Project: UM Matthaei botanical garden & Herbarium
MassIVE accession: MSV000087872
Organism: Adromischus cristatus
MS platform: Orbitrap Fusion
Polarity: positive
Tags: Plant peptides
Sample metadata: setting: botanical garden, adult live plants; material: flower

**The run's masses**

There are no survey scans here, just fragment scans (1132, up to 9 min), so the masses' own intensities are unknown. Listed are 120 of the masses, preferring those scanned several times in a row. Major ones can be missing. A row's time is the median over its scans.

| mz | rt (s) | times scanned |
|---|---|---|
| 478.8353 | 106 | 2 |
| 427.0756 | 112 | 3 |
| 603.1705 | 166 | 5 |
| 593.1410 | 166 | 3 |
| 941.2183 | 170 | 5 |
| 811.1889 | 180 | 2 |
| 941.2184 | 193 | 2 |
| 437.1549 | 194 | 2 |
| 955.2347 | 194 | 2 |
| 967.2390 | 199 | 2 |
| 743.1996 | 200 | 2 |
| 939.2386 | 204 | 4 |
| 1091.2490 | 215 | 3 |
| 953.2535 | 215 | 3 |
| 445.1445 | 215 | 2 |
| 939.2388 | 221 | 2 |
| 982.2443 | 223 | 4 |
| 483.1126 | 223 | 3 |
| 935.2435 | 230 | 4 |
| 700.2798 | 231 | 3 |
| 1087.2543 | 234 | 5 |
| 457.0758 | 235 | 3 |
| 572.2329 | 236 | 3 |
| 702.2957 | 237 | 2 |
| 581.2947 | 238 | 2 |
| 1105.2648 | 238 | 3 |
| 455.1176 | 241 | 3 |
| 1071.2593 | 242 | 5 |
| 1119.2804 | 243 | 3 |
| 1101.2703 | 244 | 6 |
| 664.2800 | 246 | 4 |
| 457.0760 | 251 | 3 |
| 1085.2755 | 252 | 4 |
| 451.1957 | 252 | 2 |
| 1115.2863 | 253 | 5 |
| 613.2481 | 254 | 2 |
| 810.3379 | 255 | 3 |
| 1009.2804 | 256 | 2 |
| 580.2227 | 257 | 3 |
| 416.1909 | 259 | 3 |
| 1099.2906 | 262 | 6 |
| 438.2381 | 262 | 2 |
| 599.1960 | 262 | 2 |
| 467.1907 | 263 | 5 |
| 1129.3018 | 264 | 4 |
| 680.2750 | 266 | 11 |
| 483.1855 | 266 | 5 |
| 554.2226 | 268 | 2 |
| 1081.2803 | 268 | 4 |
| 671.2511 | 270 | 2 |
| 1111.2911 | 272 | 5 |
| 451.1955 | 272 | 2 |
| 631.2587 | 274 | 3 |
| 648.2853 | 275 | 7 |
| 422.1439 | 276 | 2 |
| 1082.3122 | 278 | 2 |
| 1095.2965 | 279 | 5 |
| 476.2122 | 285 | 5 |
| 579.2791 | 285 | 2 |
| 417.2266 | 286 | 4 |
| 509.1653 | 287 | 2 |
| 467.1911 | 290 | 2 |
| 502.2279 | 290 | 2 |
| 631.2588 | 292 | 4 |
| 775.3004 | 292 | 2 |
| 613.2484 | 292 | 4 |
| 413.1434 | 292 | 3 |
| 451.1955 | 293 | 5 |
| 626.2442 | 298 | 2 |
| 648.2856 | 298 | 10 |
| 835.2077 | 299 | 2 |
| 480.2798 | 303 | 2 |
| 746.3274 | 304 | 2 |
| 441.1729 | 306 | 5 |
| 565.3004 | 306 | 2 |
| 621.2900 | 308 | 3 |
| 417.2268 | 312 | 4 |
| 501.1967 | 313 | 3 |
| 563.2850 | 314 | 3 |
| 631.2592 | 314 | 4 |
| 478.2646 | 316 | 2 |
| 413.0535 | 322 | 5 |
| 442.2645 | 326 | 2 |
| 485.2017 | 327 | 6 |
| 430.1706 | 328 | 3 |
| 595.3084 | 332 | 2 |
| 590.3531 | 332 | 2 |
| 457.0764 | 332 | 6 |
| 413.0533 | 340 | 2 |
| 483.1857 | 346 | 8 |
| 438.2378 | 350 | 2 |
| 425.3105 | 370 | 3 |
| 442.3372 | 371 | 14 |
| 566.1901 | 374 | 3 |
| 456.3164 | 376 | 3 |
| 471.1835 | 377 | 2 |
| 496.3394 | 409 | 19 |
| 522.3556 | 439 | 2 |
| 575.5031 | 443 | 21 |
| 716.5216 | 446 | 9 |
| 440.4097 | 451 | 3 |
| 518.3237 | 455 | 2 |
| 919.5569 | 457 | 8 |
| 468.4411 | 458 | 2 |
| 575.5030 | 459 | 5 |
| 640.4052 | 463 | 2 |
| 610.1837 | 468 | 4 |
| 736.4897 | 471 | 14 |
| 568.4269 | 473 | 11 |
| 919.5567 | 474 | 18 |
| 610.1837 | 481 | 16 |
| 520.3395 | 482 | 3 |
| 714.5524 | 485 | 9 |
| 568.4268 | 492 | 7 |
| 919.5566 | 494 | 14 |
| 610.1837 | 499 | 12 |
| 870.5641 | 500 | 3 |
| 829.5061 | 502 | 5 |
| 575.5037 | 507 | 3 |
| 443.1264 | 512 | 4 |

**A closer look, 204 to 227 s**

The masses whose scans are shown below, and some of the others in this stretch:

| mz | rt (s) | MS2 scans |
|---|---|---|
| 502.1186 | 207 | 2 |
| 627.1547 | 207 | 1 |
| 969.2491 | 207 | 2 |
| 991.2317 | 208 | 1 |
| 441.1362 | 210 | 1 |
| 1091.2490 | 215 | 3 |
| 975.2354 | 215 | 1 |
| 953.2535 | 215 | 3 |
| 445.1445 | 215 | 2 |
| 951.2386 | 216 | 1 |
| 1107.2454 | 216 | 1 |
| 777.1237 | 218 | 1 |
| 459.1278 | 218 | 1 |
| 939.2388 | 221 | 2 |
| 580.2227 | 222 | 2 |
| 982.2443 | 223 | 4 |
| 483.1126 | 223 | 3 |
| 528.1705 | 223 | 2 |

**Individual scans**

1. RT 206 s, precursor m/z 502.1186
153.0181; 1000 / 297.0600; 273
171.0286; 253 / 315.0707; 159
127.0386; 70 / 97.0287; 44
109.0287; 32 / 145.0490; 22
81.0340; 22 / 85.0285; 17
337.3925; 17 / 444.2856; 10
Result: Neutral formula C20H20O14 ([M+NH4]+); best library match [3,4,5-trihydroxy-6-(3,4,5-trihydroxybenzoyl)oxyoxan-2-yl]methyl 3,4,5-trihydroxybenzoate, SMILES O=C(OCC1OC(OC(=O)c2cc(O)c(O)c(O)c2)C(O)C(O)C1O)c1cc(O)c(O)c(O)c1. A positional isomer or stereoisomer could give the same spectrum.
Annotated peaks:
81.0340 C5H5O+
85.0285 C4H5O2+
97.0287 C5H5O2+
109.0287 C6H5O2+
127.0386 C6H7O3+
145.0490 C6H9O4+
153.0181 C7H5O4+
171.0286 C7H7O5+
297.0600 C13H13O8+
315.0707 C13H15O9+

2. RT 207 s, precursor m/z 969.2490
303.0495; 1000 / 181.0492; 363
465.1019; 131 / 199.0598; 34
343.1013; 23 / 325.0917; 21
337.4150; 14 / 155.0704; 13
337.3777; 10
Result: Ion formula probably C42H49O26+.
Annotated peaks:
181.0492 C9H9O4+
303.0495 C15H11O7+
465.1019 C21H21O12+

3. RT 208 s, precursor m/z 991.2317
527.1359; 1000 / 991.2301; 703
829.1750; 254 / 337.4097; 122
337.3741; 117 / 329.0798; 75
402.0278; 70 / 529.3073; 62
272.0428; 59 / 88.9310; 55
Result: Ion formula probably C42H48NaO26+. Another ion of the same compound would help confirm this. Much of the strong signal is not assigned to this ion.

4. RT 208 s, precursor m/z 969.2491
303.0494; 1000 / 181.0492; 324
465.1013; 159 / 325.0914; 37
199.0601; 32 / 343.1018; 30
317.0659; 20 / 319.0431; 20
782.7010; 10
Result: Ion formula probably C42H49O26+.
Annotated peaks:
181.0492 C9H9O4+
303.0494 C15H11O7+

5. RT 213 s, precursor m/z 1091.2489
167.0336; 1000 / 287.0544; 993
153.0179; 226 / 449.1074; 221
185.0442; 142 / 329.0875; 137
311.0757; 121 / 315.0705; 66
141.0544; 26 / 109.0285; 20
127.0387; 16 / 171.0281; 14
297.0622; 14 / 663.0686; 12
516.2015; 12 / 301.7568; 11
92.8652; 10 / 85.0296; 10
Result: Small ions: 167.0336 C8H7O4+, 153.0179 C7H5O4+.

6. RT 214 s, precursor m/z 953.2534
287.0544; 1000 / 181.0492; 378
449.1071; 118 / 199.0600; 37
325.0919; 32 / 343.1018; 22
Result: Ion formula probably C42H49O25+.
Annotated peaks:
181.0492 C9H9O4+
287.0544 C15H11O6+
449.1071 C21H21O11+

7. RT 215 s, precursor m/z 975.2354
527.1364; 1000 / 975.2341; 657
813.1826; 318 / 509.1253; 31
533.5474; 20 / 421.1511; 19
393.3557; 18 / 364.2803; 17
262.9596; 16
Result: Ion formula probably C42H48NaO25+. Another ion of the same compound would help confirm this. Much of the strong signal is not assigned to this ion.

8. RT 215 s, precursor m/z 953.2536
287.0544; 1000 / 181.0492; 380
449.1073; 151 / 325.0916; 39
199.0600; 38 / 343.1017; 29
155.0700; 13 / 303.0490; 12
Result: Ion formula probably C42H49O25+. Likely class: Tannins.
Annotated peaks:
181.0492 C9H9O4+
287.0544 C15H11O6+
449.1073 C21H21O11+

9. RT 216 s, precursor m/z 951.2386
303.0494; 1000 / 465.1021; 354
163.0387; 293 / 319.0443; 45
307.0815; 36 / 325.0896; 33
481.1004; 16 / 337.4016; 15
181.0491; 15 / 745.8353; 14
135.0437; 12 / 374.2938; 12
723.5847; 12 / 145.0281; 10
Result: [M+H]+ of C42H46O25; a weak lead is O=C(C=Cc1ccc(O)c(O)c1)OCC1OC(OC2C(Oc3c(-c4ccc(O)c(O)c4)oc4cc(OC5OC(CO)C(O)C(O)C5O)cc(O)c4c3=O)OC(CO)C(O)C2O)C(O)C(O)C1O or something close to it. Likely class: Flavonoids.
Ranked candidates for C42H46O25 [M+H]+:
0.16 O=C(C=Cc1ccc(O)c(O)c1)OCC1OC(OC2C(Oc3c(-c4ccc(O)c(O)c4)oc4cc(OC5OC(CO)C(O)C(O)C5O)cc(O)c4c3=O)OC(CO)C(O)C2O)C(O)C(O)C1O
0.08 Quercetin 3-(2-caffeoylsophoroside) 7-glucoside, O=C(C=Cc1ccc(O)c(O)c1)OC1C(OC2C(Oc3c(-c4ccc(O)c(O)c4)oc4cc(OC5OC(CO)C(O)C(O)C5O)cc(O)c4c3=O)OC(CO)C(O)C2O)OC(CO)C(O)C1O
0.04 O=C(C=Cc1ccc(O)c(O)c1)OCC1OC(Oc2c(-c3ccc(O)c(O)c3)oc3cc(OC4OC(CO)C(O)C(O)C4O)cc(O)c3c2=O)C(OC2OC(CO)C(O)C(O)C2O)C(O)C1O (in silico)
0.72 something else
Annotated peaks:
163.0387 C9H7O3+
303.0494 C15H11O7+
319.0443 C15H11O8+
465.1021 C21H21O12+

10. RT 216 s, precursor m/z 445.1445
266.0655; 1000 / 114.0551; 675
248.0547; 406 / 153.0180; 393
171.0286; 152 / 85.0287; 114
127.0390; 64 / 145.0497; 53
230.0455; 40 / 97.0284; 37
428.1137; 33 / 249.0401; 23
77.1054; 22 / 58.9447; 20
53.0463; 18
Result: C18H25N2O11+; most likely C18H21NO11 as [M+NH4]+. No structure assigned.
Ranked candidates for C18H21NO11 [M+NH4]+:
0.10 Rhodiocyanoside B, N#CC(=CCOC1OC(CO)C(O)C(O)C1O)COC(=O)c1cc(O)c(O)c(O)c1
0.90 something else
Annotated peaks:
85.0287 C4H5O2+
114.0551 C5H8NO2+
127.0390 C6H7O3+
145.0497 C6H9O4+
153.0180 C7H5O4+
171.0286 C7H7O5+
230.0455 C12H8NO4+
248.0547 C12H10NO5+
266.0655 C12H12NO6+

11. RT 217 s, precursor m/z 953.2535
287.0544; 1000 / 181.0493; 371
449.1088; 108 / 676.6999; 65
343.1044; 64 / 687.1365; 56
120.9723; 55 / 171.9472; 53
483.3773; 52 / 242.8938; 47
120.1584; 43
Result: C42H49O25+; most likely C42H48O25 as [M+H]+. No structure assigned.
Annotated peaks:
181.0493 C9H9O4+
287.0544 C15H11O6+
449.1088 C21H21O11+

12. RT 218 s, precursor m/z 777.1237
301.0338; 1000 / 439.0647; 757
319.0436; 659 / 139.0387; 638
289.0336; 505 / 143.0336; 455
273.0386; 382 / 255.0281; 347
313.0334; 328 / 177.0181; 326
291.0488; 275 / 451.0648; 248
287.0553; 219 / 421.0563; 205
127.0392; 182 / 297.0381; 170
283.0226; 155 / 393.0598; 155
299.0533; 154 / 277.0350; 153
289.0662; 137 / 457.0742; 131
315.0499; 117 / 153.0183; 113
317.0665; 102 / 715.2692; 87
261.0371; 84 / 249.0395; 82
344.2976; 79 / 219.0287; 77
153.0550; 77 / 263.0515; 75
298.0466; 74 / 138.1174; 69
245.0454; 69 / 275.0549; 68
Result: Small ions: 153.0550 C8H9O3+, 143.0336 C6H7O4+, 139.0387 C7H7O3+, 127.0392 C6H7O3+.

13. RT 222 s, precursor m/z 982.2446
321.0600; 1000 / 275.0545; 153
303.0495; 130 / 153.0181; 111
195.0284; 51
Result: Ion formula probably C42H48NO26+.
Annotated peaks:
153.0181 C7H5O4+
195.0284 C9H7O5+
275.0545 C14H11O6+
303.0495 C15H11O7+
321.0600 C15H13O8+

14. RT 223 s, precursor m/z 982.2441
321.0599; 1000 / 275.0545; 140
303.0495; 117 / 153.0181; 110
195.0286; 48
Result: Ion formula probably C42H48NO26+.
Annotated peaks:
153.0181 C7H5O4+
195.0286 C9H7O5+
275.0545 C14H11O6+
303.0495 C15H11O7+
321.0599 C15H13O8+

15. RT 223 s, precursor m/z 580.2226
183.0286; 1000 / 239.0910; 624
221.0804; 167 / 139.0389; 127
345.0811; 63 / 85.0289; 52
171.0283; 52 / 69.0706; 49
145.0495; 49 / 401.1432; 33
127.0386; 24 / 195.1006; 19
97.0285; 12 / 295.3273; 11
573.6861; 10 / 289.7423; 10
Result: C24H38NO15+; most likely C24H34O15 as [M+NH4]+. No structure assigned.
Annotated peaks:
69.0706 C5H9+
85.0289 C4H5O2+
139.0389 C7H7O3+
145.0495 C6H9O4+
171.0283 C7H7O5+
183.0286 C8H7O5+
221.0804 C12H13O4+
239.0910 C12H15O5+
345.0811 C14H17O10+

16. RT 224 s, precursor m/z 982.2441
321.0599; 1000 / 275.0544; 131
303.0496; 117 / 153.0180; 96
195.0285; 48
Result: Ion formula probably C42H48NO26+.
Annotated peaks:
153.0180 C7H5O4+
195.0285 C9H7O5+
275.0544 C14H11O6+
303.0496 C15H11O7+
321.0599 C15H13O8+

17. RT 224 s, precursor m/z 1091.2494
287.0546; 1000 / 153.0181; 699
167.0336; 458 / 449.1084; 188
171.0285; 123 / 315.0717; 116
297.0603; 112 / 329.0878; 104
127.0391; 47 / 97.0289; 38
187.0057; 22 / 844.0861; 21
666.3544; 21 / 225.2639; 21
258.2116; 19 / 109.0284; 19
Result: Small ions: 171.0285 C7H7O5+, 167.0336 C8H7O4+.

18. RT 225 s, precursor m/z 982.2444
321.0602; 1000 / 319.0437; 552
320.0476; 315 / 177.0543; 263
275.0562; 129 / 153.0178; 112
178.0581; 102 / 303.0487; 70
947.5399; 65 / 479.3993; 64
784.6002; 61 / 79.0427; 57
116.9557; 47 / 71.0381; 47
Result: C42H48NO26+; most likely C42H44O26 as [M+NH4]+. No structure assigned.
Annotated peaks:
153.0178 C7H5O4+
177.0543 C10H9O3+
321.0602 C15H13O8+

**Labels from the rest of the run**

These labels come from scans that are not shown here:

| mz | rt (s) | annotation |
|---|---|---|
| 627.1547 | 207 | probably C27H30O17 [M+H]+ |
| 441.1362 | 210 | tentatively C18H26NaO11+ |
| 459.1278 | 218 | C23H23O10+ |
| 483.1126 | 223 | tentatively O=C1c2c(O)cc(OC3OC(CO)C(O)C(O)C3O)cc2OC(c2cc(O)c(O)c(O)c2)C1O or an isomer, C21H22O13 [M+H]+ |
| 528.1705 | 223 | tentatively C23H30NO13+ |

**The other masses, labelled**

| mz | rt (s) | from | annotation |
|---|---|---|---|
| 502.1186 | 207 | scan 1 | putatively [3,4,5-trihydroxy-6-(3,4,5-trihydroxybenzoyl)oxyoxan-2-yl]methyl 3,4,5-trihydroxybenzoate or an isomer, C20H20O14 [M+NH4]+ |
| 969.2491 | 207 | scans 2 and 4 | tentatively C42H49O26+ |
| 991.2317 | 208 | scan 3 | tentatively C42H48NaO26+ (the spectrum may be mixed) |
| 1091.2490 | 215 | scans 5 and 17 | unknown |
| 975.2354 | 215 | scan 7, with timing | probably [M+Na]+ of the molecule that gives 953.2535 (C42H48O25) |
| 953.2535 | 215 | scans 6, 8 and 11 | probably C42H48O25 [M+H]+ |
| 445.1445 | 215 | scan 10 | probably C18H21NO11 [M+NH4]+ |
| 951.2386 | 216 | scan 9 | tentatively O=C(C=Cc1ccc(O)c(O)c1)OCC1OC(OC2C(Oc3c(-c4ccc(O)c(O)c4)oc4cc(OC5OC(CO)C(O)C(O)C5O)cc(O)c4c3=O)OC(CO)C(O)C2O)C(O)C(O)C1O or an isomer, C42H46O25 [M+H]+ |
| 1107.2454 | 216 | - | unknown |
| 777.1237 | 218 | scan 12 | unknown |
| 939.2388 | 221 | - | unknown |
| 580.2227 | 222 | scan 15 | probably C24H34O15 [M+NH4]+ |
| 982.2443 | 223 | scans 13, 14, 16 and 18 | probably C42H44O26 [M+NH4]+ |

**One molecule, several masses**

- At 215 s, 2 masses probably come from one molecule, C42H48O25: 953.2535 [M+H]+ and 975.2354 [M+Na]+.